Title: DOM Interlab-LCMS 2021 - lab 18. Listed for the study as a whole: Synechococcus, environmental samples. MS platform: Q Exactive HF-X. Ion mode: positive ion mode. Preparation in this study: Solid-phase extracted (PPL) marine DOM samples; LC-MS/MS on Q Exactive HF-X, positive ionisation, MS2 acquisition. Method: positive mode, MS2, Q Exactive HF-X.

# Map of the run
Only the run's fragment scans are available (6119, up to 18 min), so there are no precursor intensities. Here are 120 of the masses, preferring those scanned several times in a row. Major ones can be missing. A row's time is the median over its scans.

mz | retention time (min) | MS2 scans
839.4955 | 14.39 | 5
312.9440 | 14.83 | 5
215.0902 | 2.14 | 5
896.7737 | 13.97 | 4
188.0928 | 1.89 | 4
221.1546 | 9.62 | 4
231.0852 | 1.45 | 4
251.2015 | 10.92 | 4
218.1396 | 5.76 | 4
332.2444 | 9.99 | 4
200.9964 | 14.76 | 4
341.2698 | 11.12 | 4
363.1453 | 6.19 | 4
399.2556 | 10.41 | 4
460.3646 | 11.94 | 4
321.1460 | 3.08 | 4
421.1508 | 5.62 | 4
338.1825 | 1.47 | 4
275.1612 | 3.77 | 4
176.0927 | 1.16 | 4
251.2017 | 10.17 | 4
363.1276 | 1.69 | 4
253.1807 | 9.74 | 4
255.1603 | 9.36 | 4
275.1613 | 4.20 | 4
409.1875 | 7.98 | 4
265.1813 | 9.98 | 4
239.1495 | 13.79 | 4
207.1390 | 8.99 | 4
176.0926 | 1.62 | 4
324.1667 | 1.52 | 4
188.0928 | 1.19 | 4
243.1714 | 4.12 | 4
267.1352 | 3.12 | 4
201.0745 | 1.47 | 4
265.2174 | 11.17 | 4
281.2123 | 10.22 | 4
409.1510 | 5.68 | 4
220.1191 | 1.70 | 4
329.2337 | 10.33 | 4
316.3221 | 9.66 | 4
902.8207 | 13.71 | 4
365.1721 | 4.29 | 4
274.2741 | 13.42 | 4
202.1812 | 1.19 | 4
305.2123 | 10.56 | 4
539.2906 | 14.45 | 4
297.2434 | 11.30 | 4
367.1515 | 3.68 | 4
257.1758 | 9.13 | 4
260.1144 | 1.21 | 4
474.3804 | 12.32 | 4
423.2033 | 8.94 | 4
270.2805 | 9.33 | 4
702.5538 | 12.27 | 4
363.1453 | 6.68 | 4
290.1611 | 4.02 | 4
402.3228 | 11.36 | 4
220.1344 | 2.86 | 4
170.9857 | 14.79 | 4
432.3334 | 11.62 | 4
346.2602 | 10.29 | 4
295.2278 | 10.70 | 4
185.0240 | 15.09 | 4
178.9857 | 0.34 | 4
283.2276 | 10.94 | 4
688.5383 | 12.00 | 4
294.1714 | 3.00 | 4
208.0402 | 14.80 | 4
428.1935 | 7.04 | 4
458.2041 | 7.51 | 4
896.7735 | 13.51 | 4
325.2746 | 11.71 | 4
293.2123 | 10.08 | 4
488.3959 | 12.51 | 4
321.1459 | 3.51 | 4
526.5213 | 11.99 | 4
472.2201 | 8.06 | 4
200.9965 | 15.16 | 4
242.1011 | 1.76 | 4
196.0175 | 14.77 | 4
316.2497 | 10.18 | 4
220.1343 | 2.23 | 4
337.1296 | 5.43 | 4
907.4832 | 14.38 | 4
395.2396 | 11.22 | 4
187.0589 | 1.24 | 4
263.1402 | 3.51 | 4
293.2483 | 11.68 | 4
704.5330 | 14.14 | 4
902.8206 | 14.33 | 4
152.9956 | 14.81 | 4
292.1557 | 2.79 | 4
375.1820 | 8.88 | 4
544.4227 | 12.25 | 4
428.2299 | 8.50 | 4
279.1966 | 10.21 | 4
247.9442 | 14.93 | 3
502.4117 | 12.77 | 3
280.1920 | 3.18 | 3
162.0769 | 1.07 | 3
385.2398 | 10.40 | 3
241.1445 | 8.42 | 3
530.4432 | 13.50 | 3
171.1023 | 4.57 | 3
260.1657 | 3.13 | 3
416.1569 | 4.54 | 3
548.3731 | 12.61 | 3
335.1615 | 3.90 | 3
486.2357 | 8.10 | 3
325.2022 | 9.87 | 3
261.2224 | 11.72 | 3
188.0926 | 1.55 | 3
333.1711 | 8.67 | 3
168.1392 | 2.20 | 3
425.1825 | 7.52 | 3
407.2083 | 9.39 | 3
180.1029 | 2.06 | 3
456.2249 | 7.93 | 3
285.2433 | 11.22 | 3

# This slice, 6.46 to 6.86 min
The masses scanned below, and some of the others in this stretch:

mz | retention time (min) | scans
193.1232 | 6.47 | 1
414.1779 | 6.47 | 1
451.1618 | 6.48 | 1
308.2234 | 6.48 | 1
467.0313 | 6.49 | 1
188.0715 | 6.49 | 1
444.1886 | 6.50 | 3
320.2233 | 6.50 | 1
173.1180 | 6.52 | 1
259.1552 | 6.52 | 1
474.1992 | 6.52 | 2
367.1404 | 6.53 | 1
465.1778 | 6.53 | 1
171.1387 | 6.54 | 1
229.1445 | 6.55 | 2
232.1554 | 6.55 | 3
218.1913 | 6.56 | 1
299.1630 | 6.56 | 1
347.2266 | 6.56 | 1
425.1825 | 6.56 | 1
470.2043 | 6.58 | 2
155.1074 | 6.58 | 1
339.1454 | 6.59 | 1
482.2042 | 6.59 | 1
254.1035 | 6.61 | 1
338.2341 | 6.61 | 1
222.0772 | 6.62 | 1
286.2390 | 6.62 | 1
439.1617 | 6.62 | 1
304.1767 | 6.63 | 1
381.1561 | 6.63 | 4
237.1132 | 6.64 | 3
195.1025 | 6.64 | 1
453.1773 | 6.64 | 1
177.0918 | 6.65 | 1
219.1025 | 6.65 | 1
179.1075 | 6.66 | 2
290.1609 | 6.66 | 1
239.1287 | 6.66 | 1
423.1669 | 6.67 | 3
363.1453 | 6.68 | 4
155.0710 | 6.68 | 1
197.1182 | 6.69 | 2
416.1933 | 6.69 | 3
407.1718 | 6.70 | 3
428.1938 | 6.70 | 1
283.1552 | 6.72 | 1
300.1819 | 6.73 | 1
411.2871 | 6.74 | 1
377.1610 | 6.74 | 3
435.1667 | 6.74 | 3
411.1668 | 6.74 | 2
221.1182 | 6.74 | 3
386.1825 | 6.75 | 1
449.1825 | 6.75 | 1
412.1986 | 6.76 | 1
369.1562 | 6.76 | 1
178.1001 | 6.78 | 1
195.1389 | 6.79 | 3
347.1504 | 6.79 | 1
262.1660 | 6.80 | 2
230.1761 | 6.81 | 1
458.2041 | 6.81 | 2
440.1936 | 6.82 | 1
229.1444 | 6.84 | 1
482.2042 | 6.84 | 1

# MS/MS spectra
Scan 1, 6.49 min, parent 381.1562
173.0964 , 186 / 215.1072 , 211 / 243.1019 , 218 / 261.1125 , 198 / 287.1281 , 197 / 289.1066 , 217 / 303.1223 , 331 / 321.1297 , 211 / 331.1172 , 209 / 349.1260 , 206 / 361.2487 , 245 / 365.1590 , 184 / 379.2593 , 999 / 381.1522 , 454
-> Likely formula C19H24O8 ([M+H]+, ion C19H25O8+). Estimated probability 0.88.
Annotated peaks:
- m/z 173.0964 C12H13O+
- m/z 215.1072 C14H15O2+
- m/z 243.1019 C15H15O3+
- m/z 261.1125 C15H17O4+
- m/z 287.1281 C17H19O4+ loss of C2H6O4
- m/z 289.1066 C16H17O5+ loss of C3H8O3
- m/z 303.1223 C17H19O5+ loss of C2H6O3
- m/z 331.1172 C18H19O6+
- m/z 381.1522 C19H25O8+ precursor

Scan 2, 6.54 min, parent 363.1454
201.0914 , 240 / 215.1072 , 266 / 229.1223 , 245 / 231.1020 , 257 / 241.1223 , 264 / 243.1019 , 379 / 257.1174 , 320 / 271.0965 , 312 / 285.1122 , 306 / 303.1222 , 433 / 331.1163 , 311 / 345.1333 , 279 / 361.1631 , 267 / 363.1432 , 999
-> The ion is C19H23O7+. Estimated probability 1.00.
Annotated peaks:
- m/z 201.0914 C13H13O2+
- m/z 215.1072 C14H15O2+
- m/z 229.1223 C15H17O2+
- m/z 231.1020 C14H15O3+
- m/z 241.1223 C16H17O2+
- m/z 243.1019 C15H15O3+
- m/z 257.1174 C16H17O3+
- m/z 271.0965 C16H15O4+ loss of C3H8O3
- m/z 285.1122 C17H17O4+ loss of C2H6O3
- m/z 303.1222 C17H19O5+ loss of C2H4O2
- m/z 345.1333 C19H21O6+ loss of H2O
- m/z 363.1432 C19H23O7+ precursor

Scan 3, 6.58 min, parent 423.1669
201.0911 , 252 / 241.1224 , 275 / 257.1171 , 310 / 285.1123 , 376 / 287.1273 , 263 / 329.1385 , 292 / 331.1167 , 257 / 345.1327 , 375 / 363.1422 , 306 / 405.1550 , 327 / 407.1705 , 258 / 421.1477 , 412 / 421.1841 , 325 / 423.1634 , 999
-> Likely formula C21H26O9 ([M+H]+, ion C21H27O9+). Estimated probability 0.87.
Annotated peaks:
- m/z 201.0911 C13H13O2+
- m/z 241.1224 C16H17O2+
- m/z 257.1171 C16H17O3+
- m/z 285.1123 C17H17O4+
- m/z 287.1273 C17H19O4+
- m/z 329.1385 C19H21O5+ loss of C2H6O4
- m/z 331.1167 C18H19O6+ loss of C3H8O3
- m/z 345.1327 C19H21O6+ loss of C2H6O3
- m/z 405.1550 C21H25O8+ loss of H2O
- m/z 423.1634 C21H27O9+ precursor

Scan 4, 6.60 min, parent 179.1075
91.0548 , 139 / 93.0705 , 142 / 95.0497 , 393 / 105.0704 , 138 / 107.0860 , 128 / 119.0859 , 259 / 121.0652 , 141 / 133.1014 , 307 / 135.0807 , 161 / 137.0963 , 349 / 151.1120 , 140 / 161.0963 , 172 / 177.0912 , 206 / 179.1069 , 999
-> The ion is C11H15O2+. Estimated probability 1.00.
Annotated peaks:
- m/z 91.0548 C7H7+ loss of C4H8O2
- m/z 93.0705 C7H9+ loss of C4H6O2
- m/z 95.0497 C6H7O+ loss of C5H8O
- m/z 105.0704 C8H9+ loss of C3H6O2
- m/z 107.0860 C8H11+ loss of C3H4O2
- m/z 119.0859 C9H11+ loss of C2H4O2
- m/z 121.0652 C8H9O+ loss of C3H6O
- m/z 133.1014 C10H13+ loss of CH2O2
- m/z 135.0807 C9H11O+ loss of C2H4O
- m/z 137.0963 C9H13O+ loss of C2H2O
- m/z 151.1120 C10H15O+ loss of CO
- m/z 161.0963 C11H13O+ loss of H2O
- m/z 179.1069 C11H15O2+ precursor

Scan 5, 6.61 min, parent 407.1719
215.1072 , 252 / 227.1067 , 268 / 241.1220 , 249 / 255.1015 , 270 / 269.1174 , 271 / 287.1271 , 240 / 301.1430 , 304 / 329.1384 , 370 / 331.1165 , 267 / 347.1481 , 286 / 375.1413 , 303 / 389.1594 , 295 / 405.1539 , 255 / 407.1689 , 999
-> Likely formula C21H26O8 ([M+H]+, ion C21H27O8+). Estimated probability 0.83. Likely class: Prenol lipids.
Annotated peaks:
- m/z 215.1072 C14H15O2+
- m/z 227.1067 C15H15O2+
- m/z 241.1220 C16H17O2+
- m/z 255.1015 C16H15O3+
- m/z 269.1174 C17H17O3+
- m/z 287.1271 C17H19O4+
- m/z 301.1430 C18H21O4+
- m/z 329.1384 C19H21O5+ loss of C2H6O3
- m/z 347.1481 C19H23O6+ loss of C2H4O2
- m/z 389.1594 C21H25O7+ loss of H2O
- m/z 407.1689 C21H27O8+ precursor
Chance of each structure for C21H26O8 [M+H]+:
- Ailantinol A, COC(=O)C(C)C1CC(=O)OC2CC3C(C)=CC(=O)C(O)C3(C)C3C(=O)OCC213: 0.38
- COC(=O)CC1C(C)C(=O)OC2CC3C(C)=CC(=O)C(O)C3(C)C3C(=O)OCC213: 0.03
- something else: 0.59

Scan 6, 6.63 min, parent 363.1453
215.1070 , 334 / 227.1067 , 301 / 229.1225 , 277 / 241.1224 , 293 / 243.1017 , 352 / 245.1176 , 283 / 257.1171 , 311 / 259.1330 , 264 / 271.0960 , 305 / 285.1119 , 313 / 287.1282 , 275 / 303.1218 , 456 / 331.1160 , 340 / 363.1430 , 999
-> Likely formula C19H22O7 ([M+H]+, ion C19H23O7+). Estimated probability 0.94.
Annotated peaks:
- m/z 215.1070 C14H15O2+
- m/z 227.1067 C15H15O2+
- m/z 229.1225 C15H17O2+
- m/z 241.1224 C16H17O2+
- m/z 243.1017 C15H15O3+
- m/z 245.1176 C15H17O3+
- m/z 257.1171 C16H17O3+
- m/z 259.1330 C16H19O3+
- m/z 271.0960 C16H15O4+ loss of C3H8O3
- m/z 285.1119 C17H17O4+ loss of C2H6O3
- m/z 287.1282 C17H19O4+ loss of C2H4O3
- m/z 303.1218 C17H19O5+ loss of C2H4O2
- m/z 363.1430 C19H23O7+ precursor
Chance of each structure for C19H22O7 [M+H]+:
- Nagilactone C, CC(C)c1oc(=O)cc2c1C(O)C1OC(=O)C3(C)C(O)C4OC4C2(C)C13: 0.14
- something else: 0.86

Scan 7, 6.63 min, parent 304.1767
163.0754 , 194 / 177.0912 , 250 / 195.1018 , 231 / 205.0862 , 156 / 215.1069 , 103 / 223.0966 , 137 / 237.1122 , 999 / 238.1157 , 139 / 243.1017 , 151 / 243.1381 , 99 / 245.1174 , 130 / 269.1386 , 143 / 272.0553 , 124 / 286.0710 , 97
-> Likely formula C14H22O6 ([M+NH4]+, ion C14H26NO6+). Estimated probability 1.00.
Annotated peaks:
- m/z 163.0754 C10H11O2+
- m/z 177.0912 C11H13O2+
- m/z 195.1018 C11H15O3+
- m/z 205.0862 C12H13O3+
- m/z 215.1069 C14H15O2+
- m/z 223.0966 C12H15O4+
- m/z 237.1122 C13H17O4+
- m/z 269.1386 C14H21O5+ loss of H2O + NH3

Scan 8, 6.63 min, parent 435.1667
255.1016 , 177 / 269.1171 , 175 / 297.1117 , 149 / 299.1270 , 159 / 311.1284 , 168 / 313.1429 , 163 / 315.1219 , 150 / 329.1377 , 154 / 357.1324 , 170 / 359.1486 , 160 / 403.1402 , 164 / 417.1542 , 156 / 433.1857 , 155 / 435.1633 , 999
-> The ion is C22H27O9+. Estimated probability 0.99.
Annotated peaks:
- m/z 255.1016 C16H15O3+
- m/z 269.1171 C17H17O3+
- m/z 297.1117 C18H17O4+
- m/z 299.1270 C18H19O4+
- m/z 311.1284 C19H19O4+
- m/z 313.1429 C19H21O4+
- m/z 315.1219 C18H19O5+
- m/z 329.1377 C19H21O5+
- m/z 357.1324 C20H21O6+ loss of C2H6O3
- m/z 359.1486 C20H23O6+ loss of C2H4O3
- m/z 403.1402 C21H23O8+ loss of CH4O
- m/z 417.1542 C22H25O8+ loss of H2O
- m/z 435.1633 C22H27O9+ precursor

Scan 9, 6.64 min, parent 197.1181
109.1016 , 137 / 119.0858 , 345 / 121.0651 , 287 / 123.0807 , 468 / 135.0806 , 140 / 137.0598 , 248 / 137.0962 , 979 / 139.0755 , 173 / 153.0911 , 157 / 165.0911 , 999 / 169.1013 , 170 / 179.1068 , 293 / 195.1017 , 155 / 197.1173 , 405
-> The ion is C11H17O3+. Estimated probability 1.00.
Annotated peaks:
- m/z 109.1016 C8H13+ loss of C3H4O3
- m/z 119.0858 C9H11+ loss of C2H6O3
- m/z 121.0651 C8H9O+ loss of C3H8O2
- m/z 123.0807 C8H11O+ loss of C3H6O2
- m/z 135.0806 C9H11O+ loss of C2H6O2
- m/z 137.0598 C8H9O2+ loss of C3H8O
- m/z 137.0962 C9H13O+ loss of C2H4O2
- m/z 139.0755 C8H11O2+ loss of C3H6O
- m/z 153.0911 C9H13O2+ loss of C2H4O
- m/z 165.0911 C10H13O2+ loss of CH4O
- m/z 179.1068 C11H15O2+ loss of H2O
- m/z 197.1173 C11H17O3+ precursor

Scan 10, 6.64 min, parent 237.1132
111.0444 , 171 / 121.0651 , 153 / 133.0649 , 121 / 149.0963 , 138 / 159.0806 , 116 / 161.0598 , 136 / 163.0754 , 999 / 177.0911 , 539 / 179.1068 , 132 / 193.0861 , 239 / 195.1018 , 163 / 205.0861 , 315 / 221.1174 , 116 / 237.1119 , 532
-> The ion is C13H17O4+. Estimated probability 1.00.
Annotated peaks:
- m/z 111.0444 C6H7O2+
- m/z 121.0651 C8H9O+
- m/z 133.0649 C9H9O+
- m/z 149.0963 C10H13O+ loss of C3H4O3
- m/z 159.0806 C11H11O+ loss of C2H6O3
- m/z 161.0598 C10H9O2+ loss of C3H8O2
- m/z 163.0754 C10H11O2+ loss of C3H6O2
- m/z 177.0911 C11H13O2+ loss of C2H4O2
- m/z 179.1068 C11H15O2+ loss of C2H2O2
- m/z 193.0861 C11H13O3+ loss of C2H4O
- m/z 195.1018 C11H15O3+ loss of C2H2O
- m/z 205.0861 C12H13O3+ loss of CH4O
- m/z 237.1119 C13H17O4+ precursor

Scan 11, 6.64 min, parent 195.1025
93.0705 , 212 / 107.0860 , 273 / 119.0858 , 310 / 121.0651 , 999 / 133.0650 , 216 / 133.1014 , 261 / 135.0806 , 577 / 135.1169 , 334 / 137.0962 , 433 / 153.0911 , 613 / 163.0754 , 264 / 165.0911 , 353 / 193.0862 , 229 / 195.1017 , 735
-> The ion is C11H15O3+. Estimated probability 1.00.
Annotated peaks:
- m/z 93.0705 C7H9+
- m/z 107.0860 C8H11+ loss of C3H4O3
- m/z 119.0858 C9H11+ loss of C2H4O3
- m/z 121.0651 C8H9O+ loss of C3H6O2
- m/z 133.0650 C9H9O+ loss of C2H6O2
- m/z 133.1014 C10H13+ loss of CH2O3
- m/z 135.0806 C9H11O+ loss of C2H4O2
- m/z 137.0962 C9H13O+ loss of C2H2O2
- m/z 153.0911 C9H13O2+ loss of C2H2O
- m/z 163.0754 C10H11O2+ loss of CH4O
- m/z 165.0911 C10H13O2+ loss of CH2O
- m/z 195.1017 C11H15O3+ precursor

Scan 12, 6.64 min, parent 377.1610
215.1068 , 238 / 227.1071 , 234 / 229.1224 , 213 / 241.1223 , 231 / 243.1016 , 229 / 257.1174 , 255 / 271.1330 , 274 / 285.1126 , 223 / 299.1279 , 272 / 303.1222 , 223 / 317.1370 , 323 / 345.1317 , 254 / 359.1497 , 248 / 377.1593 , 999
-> Likely formula C20H24O7 ([M+H]+, ion C20H25O7+). Estimated probability 0.95.
Annotated peaks:
- m/z 215.1068 C14H15O2+
- m/z 227.1071 C15H15O2+
- m/z 229.1224 C15H17O2+
- m/z 241.1223 C16H17O2+
- m/z 243.1016 C15H15O3+
- m/z 257.1174 C16H17O3+
- m/z 271.1330 C17H19O3+
- m/z 285.1126 C17H17O4+ loss of C3H8O3
- m/z 299.1279 C18H19O4+ loss of C2H6O3
- m/z 303.1222 C17H19O5+ loss of C3H6O2
- m/z 359.1497 C20H23O6+ loss of H2O
- m/z 377.1593 C20H25O7+ precursor

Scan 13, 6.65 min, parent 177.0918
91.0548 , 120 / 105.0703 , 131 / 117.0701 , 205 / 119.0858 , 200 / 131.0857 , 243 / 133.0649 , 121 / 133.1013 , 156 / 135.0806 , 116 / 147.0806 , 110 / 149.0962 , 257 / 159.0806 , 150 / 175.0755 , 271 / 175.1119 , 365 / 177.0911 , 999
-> The ion is C11H13O2+. Estimated probability 0.99.
Annotated peaks:
- m/z 91.0548 C7H7+ loss of C4H6O2
- m/z 105.0703 C8H9+ loss of C3H4O2
- m/z 117.0701 C9H9+ loss of C2H4O2
- m/z 119.0858 C9H11+ loss of C2H2O2
- m/z 131.0857 C10H11+ loss of CH2O2
- m/z 133.0649 C9H9O+ loss of C2H4O
- m/z 133.1013 C10H13+ loss of CO2
- m/z 135.0806 C9H11O+ loss of C2H2O
- m/z 147.0806 C10H11O+ loss of CH2O
- m/z 149.0962 C10H13O+ loss of CO
- m/z 159.0806 C11H11O+ loss of H2O
- m/z 177.0911 C11H13O2+ precursor

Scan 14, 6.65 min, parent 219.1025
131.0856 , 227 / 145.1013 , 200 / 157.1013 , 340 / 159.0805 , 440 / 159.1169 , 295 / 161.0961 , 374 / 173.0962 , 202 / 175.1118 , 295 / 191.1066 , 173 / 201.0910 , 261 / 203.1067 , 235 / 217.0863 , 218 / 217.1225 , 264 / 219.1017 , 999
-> The ion is C13H15O3+. Estimated probability 1.00.
Annotated peaks:
- m/z 131.0856 C10H11+ loss of C3H4O3
- m/z 145.1013 C11H13+ loss of C2H2O3
- m/z 157.1013 C12H13+ loss of CH2O3
- m/z 159.0805 C11H11O+ loss of C2H4O2
- m/z 161.0961 C11H13O+ loss of C2H2O2
- m/z 173.0962 C12H13O+ loss of CH2O2
- m/z 175.1118 C12H15O+ loss of CO2
- m/z 191.1066 C12H15O2+ loss of CO
- m/z 201.0910 C13H13O2+ loss of H2O
- m/z 219.1017 C13H15O3+ precursor

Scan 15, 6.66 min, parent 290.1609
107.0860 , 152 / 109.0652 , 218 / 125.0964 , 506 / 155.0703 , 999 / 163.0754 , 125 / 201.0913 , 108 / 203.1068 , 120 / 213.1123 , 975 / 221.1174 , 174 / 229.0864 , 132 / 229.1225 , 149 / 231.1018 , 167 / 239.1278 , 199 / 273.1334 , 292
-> Likely formula C13H20O6 ([M+NH4]+, ion C13H24NO6+). Estimated probability 0.99.
Annotated peaks:
- m/z 107.0860 C8H11+
- m/z 109.0652 C7H9O+
- m/z 125.0964 C8H13O+
- m/z 155.0703 C8H11O3+
- m/z 163.0754 C10H11O2+
- m/z 201.0913 C13H13O2+
- m/z 213.1123 C11H17O4+ loss of C2H7NO2
- m/z 273.1334 C13H21O6+ loss of NH3

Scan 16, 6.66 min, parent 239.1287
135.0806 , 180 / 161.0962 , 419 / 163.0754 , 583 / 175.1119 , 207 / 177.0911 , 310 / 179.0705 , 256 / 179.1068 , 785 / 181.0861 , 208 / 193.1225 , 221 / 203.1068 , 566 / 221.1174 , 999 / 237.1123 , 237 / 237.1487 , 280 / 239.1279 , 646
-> The ion is C13H19O4+. Estimated probability 0.99.
Annotated peaks:
- m/z 135.0806 C9H11O+
- m/z 161.0962 C11H13O+ loss of C2H6O3
- m/z 163.0754 C10H11O2+ loss of C3H8O2
- m/z 175.1119 C12H15O+ loss of CH2O2 + H2O
- m/z 177.0911 C11H13O2+ loss of C2H6O2
- m/z 179.0705 C10H11O3+ loss of C3H8O
- m/z 179.1068 C11H15O2+ loss of C2H4O2
- m/z 181.0861 C10H13O3+ loss of C3H6O
- m/z 193.1225 C12H17O2+ loss of CH2O2
- m/z 203.1068 C13H15O2+ loss of 2 H2O
- m/z 221.1174 C13H17O3+ loss of H2O
- m/z 239.1279 C13H19O4+ precursor

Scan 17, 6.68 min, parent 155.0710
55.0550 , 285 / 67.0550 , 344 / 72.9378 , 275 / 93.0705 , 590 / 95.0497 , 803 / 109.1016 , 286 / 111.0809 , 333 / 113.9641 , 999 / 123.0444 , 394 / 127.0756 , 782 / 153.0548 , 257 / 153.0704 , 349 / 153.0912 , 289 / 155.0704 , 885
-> The ion is C8H11O3+. Estimated probability 0.99.
Annotated peaks:
- m/z 55.0550 C4H7+
- m/z 67.0550 C5H7+ loss of C3H4O3
- m/z 93.0705 C7H9+ loss of CH2O3
- m/z 95.0497 C6H7O+ loss of C2H4O2
- m/z 111.0809 C7H11O+ loss of CO2
- m/z 123.0444 C7H7O2+ loss of CH4O
- m/z 127.0756 C7H11O2+ loss of CO
- m/z 155.0704 C8H11O3+ precursor

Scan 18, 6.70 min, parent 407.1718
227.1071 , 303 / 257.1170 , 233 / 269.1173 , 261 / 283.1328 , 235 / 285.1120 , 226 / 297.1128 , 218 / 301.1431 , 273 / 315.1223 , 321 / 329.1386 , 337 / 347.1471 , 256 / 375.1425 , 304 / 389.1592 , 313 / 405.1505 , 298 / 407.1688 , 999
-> The ion is C21H27O8+. Estimated probability 0.91.
Annotated peaks:
- m/z 227.1071 C15H15O2+
- m/z 257.1170 C16H17O3+
- m/z 269.1173 C17H17O3+
- m/z 283.1328 C18H19O3+
- m/z 285.1120 C17H17O4+
- m/z 297.1128 C18H17O4+
- m/z 301.1431 C18H21O4+
- m/z 315.1223 C18H19O5+ loss of C3H8O3
- m/z 329.1386 C19H21O5+ loss of C2H6O3
- m/z 389.1592 C21H25O7+ loss of H2O
- m/z 407.1688 C21H27O8+ precursor

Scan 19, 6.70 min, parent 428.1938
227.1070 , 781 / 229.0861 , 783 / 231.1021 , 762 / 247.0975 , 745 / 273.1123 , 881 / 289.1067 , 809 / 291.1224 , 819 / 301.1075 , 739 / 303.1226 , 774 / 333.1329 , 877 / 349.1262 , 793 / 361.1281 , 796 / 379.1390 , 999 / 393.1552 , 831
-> Likely formula C20H26O9 ([M+NH4]+, ion C20H30NO9+). Estimated probability 0.96.
Annotated peaks:
- m/z 227.1070 C15H15O2+
- m/z 229.0861 C14H13O3+
- m/z 231.1021 C14H15O3+
- m/z 247.0975 C14H15O4+
- m/z 291.1224 C16H19O5+
- m/z 301.1075 C17H17O5+
- m/z 303.1226 C17H19O5+
- m/z 333.1329 C18H21O6+
- m/z 361.1281 C19H21O7+
- m/z 379.1390 C19H23O8+
- m/z 393.1552 C20H25O8+ loss of H2O + NH3

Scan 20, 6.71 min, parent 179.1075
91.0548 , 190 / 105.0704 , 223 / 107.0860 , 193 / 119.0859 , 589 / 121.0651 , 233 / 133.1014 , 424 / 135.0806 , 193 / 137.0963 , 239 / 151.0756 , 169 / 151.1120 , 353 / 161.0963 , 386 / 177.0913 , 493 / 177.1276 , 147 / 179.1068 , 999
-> The ion is C11H15O2+. Estimated probability 1.00.
Annotated peaks:
- m/z 91.0548 C7H7+ loss of C4H8O2
- m/z 105.0704 C8H9+ loss of C3H6O2
- m/z 107.0860 C8H11+ loss of C3H4O2
- m/z 119.0859 C9H11+ loss of C2H4O2
- m/z 121.0651 C8H9O+ loss of C3H6O
- m/z 133.1014 C10H13+ loss of CH2O2
- m/z 135.0806 C9H11O+ loss of C2H4O
- m/z 137.0963 C9H13O+ loss of C2H2O
- m/z 151.0756 C9H11O2+ loss of C2H4
- m/z 151.1120 C10H15O+ loss of CO
- m/z 161.0963 C11H13O+ loss of H2O
- m/z 179.1068 C11H15O2+ precursor

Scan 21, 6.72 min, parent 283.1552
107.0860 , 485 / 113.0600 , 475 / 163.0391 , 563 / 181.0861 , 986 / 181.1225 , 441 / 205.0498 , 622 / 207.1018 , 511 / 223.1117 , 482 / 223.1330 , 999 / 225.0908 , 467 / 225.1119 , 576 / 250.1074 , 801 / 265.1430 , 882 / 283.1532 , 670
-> Likely formula C15H22O5 ([M+H]+, ion C15H23O5+). Estimated probability 0.78.
Annotated peaks:
- m/z 107.0860 C8H11+
- m/z 113.0600 C6H9O2+
- m/z 181.0861 C10H13O3+
- m/z 181.1225 C11H17O2+
- m/z 207.1018 C12H15O3+ loss of C3H8O2
- m/z 223.1330 C13H19O3+ loss of C2H4O2
- m/z 225.1119 C12H17O4+ loss of C3H6O
- m/z 265.1430 C15H21O4+ loss of H2O
- m/z 283.1532 C15H23O5+ precursor

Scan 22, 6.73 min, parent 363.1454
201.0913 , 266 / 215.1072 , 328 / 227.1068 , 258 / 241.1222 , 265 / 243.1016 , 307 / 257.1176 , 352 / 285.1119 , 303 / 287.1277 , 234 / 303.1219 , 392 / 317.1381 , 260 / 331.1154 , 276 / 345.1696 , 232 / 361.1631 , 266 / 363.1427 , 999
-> The ion is C19H23O7+. Estimated probability 1.00.
Annotated peaks:
- m/z 201.0913 C13H13O2+
- m/z 215.1072 C14H15O2+
- m/z 227.1068 C15H15O2+
- m/z 241.1222 C16H17O2+
- m/z 243.1016 C15H15O3+
- m/z 257.1176 C16H17O3+
- m/z 285.1119 C17H17O4+ loss of C2H6O3
- m/z 287.1277 C17H19O4+ loss of C2H4O3
- m/z 303.1219 C17H19O5+ loss of C2H4O2
- m/z 317.1381 C18H21O5+ loss of CH2O2
- m/z 363.1427 C19H23O7+ precursor

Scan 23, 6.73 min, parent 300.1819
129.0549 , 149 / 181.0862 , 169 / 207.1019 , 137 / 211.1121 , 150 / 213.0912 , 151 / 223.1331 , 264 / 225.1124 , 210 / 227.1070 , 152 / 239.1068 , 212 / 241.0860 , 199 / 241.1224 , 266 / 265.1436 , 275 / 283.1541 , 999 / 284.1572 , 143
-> Appears at about the same time as scan 21, and the two masses fit one molecule, C15H22O5, as [M+H]+ there and [M+NH4]+ here. That would make the ion C15H26NO5+.
Annotated peaks:
- m/z 129.0549 C6H9O3+
- m/z 181.0862 C10H13O3+
- m/z 207.1019 C12H15O3+
- m/z 211.1121 C15H15O+
- m/z 223.1331 C13H19O3+ loss of C2H7NO2
- m/z 225.1124 C12H17O4+ loss of C3H9NO
- m/z 265.1436 C15H21O4+ loss of H2O + NH3
- m/z 283.1541 C15H23O5+ loss of NH3

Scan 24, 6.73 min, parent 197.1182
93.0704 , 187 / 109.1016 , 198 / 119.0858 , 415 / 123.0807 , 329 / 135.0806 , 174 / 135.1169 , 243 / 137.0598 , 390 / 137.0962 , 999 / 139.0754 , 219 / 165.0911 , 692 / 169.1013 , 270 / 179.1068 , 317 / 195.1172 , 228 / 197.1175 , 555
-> The ion is C11H17O3+. Estimated probability 1.00.
Annotated peaks:
- m/z 93.0704 C7H9+
- m/z 109.1016 C8H13+ loss of C3H4O3
- m/z 119.0858 C9H11+ loss of C2H6O3
- m/z 123.0807 C8H11O+ loss of C3H6O2
- m/z 135.0806 C9H11O+ loss of C2H6O2
- m/z 135.1169 C10H15+ loss of CH2O3
- m/z 137.0598 C8H9O2+ loss of C3H8O
- m/z 137.0962 C9H13O+ loss of C2H4O2
- m/z 139.0754 C8H11O2+ loss of C3H6O
- m/z 165.0911 C10H13O2+ loss of CH4O
- m/z 179.1068 C11H15O2+ loss of H2O
- m/z 197.1175 C11H17O3+ precursor

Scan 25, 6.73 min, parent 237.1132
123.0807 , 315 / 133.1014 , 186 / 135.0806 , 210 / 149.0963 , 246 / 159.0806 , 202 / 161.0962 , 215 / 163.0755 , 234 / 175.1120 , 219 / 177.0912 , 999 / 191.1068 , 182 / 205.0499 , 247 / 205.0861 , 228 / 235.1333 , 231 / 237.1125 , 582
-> Likely formula C13H16O4 ([M+H]+, ion C13H17O4+). Estimated probability 0.83.
Annotated peaks:
- m/z 123.0807 C8H11O+
- m/z 133.1014 C10H13+
- m/z 135.0806 C9H11O+
- m/z 149.0963 C10H13O+ loss of C3H4O3
- m/z 159.0806 C11H11O+ loss of C2H6O3
- m/z 161.0962 C11H13O+ loss of C2H4O3
- m/z 163.0755 C10H11O2+ loss of C3H6O2
- m/z 175.1120 C12H15O+ loss of CH2O3
- m/z 177.0912 C11H13O2+ loss of C2H4O2
- m/z 191.1068 C12H15O2+ loss of CH2O2
- m/z 205.0861 C12H13O3+ loss of CH4O
- m/z 237.1125 C13H17O4+ precursor

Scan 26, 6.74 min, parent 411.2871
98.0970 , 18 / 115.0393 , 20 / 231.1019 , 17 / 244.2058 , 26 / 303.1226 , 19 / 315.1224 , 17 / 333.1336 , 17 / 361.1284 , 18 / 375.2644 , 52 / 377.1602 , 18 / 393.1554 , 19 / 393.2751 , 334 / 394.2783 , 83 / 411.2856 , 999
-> Likely formula C22H38N2O5 ([M+H]+, ion C22H39N2O5+). Estimated probability 0.92.
Annotated peaks:
- m/z 98.0970 C6H12N+
- m/z 115.0393 C5H7O3+
- m/z 244.2058 C17H26N+
- m/z 375.2644 C22H35N2O3+ loss of 2 H2O
- m/z 393.2751 C22H37N2O4+ loss of H2O
- m/z 411.2856 C22H39N2O5+ precursor

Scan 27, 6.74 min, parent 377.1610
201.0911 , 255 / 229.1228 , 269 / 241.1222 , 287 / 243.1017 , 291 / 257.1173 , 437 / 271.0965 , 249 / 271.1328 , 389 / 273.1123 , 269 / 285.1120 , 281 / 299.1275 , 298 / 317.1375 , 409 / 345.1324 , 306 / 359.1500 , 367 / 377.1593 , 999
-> Likely formula C20H24O7 ([M+H]+, ion C20H25O7+). Estimated probability 0.92.
Annotated peaks:
- m/z 201.0911 C13H13O2+
- m/z 229.1228 C15H17O2+
- m/z 241.1222 C16H17O2+
- m/z 243.1017 C15H15O3+
- m/z 257.1173 C16H17O3+
- m/z 271.0965 C16H15O4+
- m/z 271.1328 C17H19O3+
- m/z 273.1123 C16H17O4+
- m/z 285.1120 C17H17O4+ loss of C3H8O3
- m/z 299.1275 C18H19O4+ loss of C2H6O3
- m/z 317.1375 C18H21O5+ loss of C2H4O2
- m/z 345.1324 C19H21O6+ loss of CH4O
- m/z 359.1500 C20H23O6+ loss of H2O
- m/z 377.1593 C20H25O7+ precursor

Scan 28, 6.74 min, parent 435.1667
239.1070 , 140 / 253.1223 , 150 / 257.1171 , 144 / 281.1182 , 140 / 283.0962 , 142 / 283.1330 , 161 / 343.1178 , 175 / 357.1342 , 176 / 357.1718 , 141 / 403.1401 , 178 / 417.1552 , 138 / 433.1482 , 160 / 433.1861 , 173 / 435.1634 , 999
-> Likely formula C22H26O9 ([M+H]+, ion C22H27O9+). Estimated probability 0.83.
Annotated peaks:
- m/z 239.1070 C16H15O2+
- m/z 253.1223 C17H17O2+
- m/z 257.1171 C16H17O3+
- m/z 281.1182 C18H17O3+
- m/z 283.0962 C17H15O4+
- m/z 283.1330 C18H19O3+
- m/z 343.1178 C19H19O6+ loss of C3H8O3
- m/z 357.1342 C20H21O6+ loss of C2H6O3
- m/z 357.1718 C21H25O5+ loss of CH2O4
- m/z 403.1401 C21H23O8+ loss of CH4O
- m/z 417.1552 C22H25O8+ loss of H2O
- m/z 435.1634 C22H27O9+ precursor

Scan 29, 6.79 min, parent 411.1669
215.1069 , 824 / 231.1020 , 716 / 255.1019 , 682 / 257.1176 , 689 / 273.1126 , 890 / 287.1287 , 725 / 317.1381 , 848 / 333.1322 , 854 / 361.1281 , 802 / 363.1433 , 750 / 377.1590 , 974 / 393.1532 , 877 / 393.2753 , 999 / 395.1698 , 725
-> Appears at about the same time as scan 19, and the two masses fit one molecule, C20H26O9, as [M+NH4]+ there and [M+H]+ here. So this ion is probably C20H27O9+.
Annotated peaks:
- m/z 215.1069 C14H15O2+
- m/z 231.1020 C14H15O3+
- m/z 257.1176 C16H17O3+
- m/z 273.1126 C16H17O4+
- m/z 287.1287 C17H19O4+
- m/z 317.1381 C18H21O5+ loss of C2H6O4
- m/z 333.1322 C18H21O6+ loss of C2H6O3
- m/z 361.1281 C19H21O7+
- m/z 363.1433 C19H23O7+ loss of CH4O2
- m/z 393.1532 C20H25O8+ loss of H2O

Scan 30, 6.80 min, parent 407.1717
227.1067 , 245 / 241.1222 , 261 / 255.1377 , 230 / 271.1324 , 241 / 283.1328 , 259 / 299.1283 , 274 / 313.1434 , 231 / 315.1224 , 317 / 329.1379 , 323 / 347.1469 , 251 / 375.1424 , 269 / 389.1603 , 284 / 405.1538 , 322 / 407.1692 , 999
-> The ion is C21H27O8+. Estimated probability 0.96.
Annotated peaks:
- m/z 227.1067 C15H15O2+
- m/z 241.1222 C16H17O2+
- m/z 255.1377 C17H19O2+
- m/z 271.1324 C17H19O3+
- m/z 283.1328 C18H19O3+
- m/z 299.1283 C18H19O4+
- m/z 313.1434 C19H21O4+ loss of C2H6O4
- m/z 315.1224 C18H19O5+ loss of C3H8O3
- m/z 329.1379 C19H21O5+ loss of C2H6O3
- m/z 389.1603 C21H25O7+ loss of H2O
- m/z 407.1692 C21H27O8+ precursor

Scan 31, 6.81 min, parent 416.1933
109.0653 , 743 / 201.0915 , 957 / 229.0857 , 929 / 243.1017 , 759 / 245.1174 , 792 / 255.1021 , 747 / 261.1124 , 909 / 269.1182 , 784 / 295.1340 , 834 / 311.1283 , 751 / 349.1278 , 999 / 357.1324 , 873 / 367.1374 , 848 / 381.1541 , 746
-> Best ion formula, uncertain: C19H30NO9+. This ion alone may not settle the call. Estimated probability 0.58.
Annotated peaks:
- m/z 109.0653 C7H9O+
- m/z 201.0915 C13H13O2+
- m/z 255.1021 C16H15O3+
- m/z 269.1182 C17H17O3+
- m/z 349.1278 C18H21O7+
- m/z 381.1541 C19H25O8+ loss of H2O + NH3

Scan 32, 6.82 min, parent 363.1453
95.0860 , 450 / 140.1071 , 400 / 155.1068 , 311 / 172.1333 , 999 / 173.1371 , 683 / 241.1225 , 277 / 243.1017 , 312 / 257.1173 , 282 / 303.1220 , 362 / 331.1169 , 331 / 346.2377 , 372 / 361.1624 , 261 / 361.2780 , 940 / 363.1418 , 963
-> Fragments with one fitting formula: 95.0860 C7H11+.

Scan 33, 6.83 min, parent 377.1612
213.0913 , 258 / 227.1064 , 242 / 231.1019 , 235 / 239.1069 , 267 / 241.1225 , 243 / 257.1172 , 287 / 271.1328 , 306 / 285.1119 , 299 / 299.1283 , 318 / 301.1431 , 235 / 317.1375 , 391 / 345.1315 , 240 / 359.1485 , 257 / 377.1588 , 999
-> The ion is C20H25O7+. Estimated probability 1.00.
Annotated peaks:
- m/z 213.0913 C14H13O2+
- m/z 227.1064 C15H15O2+
- m/z 231.1019 C14H15O3+
- m/z 239.1069 C16H15O2+
- m/z 241.1225 C16H17O2+
- m/z 257.1172 C16H17O3+
- m/z 271.1328 C17H19O3+
- m/z 285.1119 C17H17O4+ loss of C3H8O3
- m/z 299.1283 C18H19O4+ loss of C2H6O3
- m/z 301.1431 C18H21O4+ loss of C2H4O3
- m/z 317.1375 C18H21O5+ loss of C2H4O2
- m/z 359.1485 C20H23O6+ loss of H2O
- m/z 377.1588 C20H25O7+ precursor

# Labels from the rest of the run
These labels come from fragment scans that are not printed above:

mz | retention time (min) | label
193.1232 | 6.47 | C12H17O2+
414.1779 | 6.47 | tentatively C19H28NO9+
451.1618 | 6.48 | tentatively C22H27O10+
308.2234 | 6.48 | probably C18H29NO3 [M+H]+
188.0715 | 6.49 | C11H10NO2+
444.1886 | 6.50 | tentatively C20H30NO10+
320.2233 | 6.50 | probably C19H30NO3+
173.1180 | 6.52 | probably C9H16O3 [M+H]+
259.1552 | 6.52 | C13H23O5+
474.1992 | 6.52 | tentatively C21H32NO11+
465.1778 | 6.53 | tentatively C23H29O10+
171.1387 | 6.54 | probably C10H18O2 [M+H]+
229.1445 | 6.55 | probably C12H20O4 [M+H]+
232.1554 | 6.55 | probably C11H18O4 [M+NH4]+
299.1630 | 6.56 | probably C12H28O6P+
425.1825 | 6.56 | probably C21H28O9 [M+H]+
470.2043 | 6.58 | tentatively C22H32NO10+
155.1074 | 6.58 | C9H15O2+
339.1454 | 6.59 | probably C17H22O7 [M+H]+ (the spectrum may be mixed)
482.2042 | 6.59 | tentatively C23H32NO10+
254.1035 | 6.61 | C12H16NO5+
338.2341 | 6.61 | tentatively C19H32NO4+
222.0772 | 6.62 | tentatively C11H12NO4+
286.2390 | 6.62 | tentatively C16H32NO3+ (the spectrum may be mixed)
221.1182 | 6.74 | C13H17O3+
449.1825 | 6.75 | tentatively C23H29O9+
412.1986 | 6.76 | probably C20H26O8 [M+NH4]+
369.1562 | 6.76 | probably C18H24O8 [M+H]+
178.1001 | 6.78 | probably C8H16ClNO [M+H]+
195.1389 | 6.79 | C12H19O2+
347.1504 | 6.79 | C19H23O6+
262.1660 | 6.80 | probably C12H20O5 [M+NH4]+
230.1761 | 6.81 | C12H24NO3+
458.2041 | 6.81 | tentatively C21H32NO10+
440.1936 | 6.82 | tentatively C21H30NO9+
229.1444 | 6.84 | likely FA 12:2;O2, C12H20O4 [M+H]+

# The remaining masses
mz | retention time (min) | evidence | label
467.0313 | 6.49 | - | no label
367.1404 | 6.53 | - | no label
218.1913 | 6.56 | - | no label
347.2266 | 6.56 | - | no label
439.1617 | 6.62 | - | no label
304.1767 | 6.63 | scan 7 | probably C14H22O6 [M+NH4]+
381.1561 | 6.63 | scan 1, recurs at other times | probably C19H24O8 [M+H]+ (perhaps background, or a peak's tail)
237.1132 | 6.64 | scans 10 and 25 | probably C13H16O4 [M+H]+
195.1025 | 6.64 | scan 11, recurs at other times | C11H15O3+ (perhaps background, or a peak's tail)
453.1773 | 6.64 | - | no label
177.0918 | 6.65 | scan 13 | C11H13O2+
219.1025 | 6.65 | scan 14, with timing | probably [M+H-H2O]+ of the molecule that gives 237.1132 (C13H16O4)
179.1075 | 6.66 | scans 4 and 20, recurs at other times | C11H15O2+ (perhaps background, or a peak's tail)
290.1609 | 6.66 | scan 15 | probably C13H20O6 [M+NH4]+
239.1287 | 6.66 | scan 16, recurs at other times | C13H19O4+ (perhaps background, or a peak's tail)
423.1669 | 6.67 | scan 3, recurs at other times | probably C21H26O9 [M+H]+ (perhaps background, or a peak's tail)
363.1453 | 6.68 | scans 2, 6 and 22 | probably C19H22O7 [M+H]+
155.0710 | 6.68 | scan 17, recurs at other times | C8H11O3+ (perhaps background, or a peak's tail)
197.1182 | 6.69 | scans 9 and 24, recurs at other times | C11H17O3+ (perhaps background, or a peak's tail)
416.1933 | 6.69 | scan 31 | tentatively C19H30NO9+
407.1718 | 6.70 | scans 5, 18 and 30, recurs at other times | probably C21H26O8 [M+H]+ (perhaps background, or a peak's tail)
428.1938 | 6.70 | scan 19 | probably C20H26O9 [M+NH4]+
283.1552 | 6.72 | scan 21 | probably C15H22O5 [M+H]+
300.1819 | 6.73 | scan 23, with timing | probably [M+NH4]+ of the molecule that gives 283.1552 (C15H22O5)
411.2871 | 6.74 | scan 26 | probably C22H38N2O5 [M+H]+
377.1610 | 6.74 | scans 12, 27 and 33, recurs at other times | probably C20H24O7 [M+H]+ (perhaps background, or a peak's tail)
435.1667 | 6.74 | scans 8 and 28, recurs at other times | probably C22H26O9 [M+H]+ (perhaps background, or a peak's tail)
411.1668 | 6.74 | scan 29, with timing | probably [M+H]+ of the molecule that gives 428.1938 (C20H26O9)
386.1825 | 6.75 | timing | probably [M+NH4]+ of the molecule that gives 369.1562 (C18H24O8)
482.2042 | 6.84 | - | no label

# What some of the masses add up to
- At 6.64 min, 2 masses probably come from one molecule, C13H16O4: 237.1132 [M+H]+ and 219.1025 [M+H-H2O]+.
- At 6.70 min, 2 masses probably come from one molecule, C20H26O9: 428.1938 [M+NH4]+ and 411.1668 [M+H]+.
- At 6.72 min, 2 masses probably come from one molecule, C15H22O5: 283.1552 [M+H]+ and 300.1819 [M+NH4]+.
- At 6.76 min, 2 masses probably come from one molecule, C18H24O8: 369.1562 [M+H]+ and 386.1825 [M+NH4]+.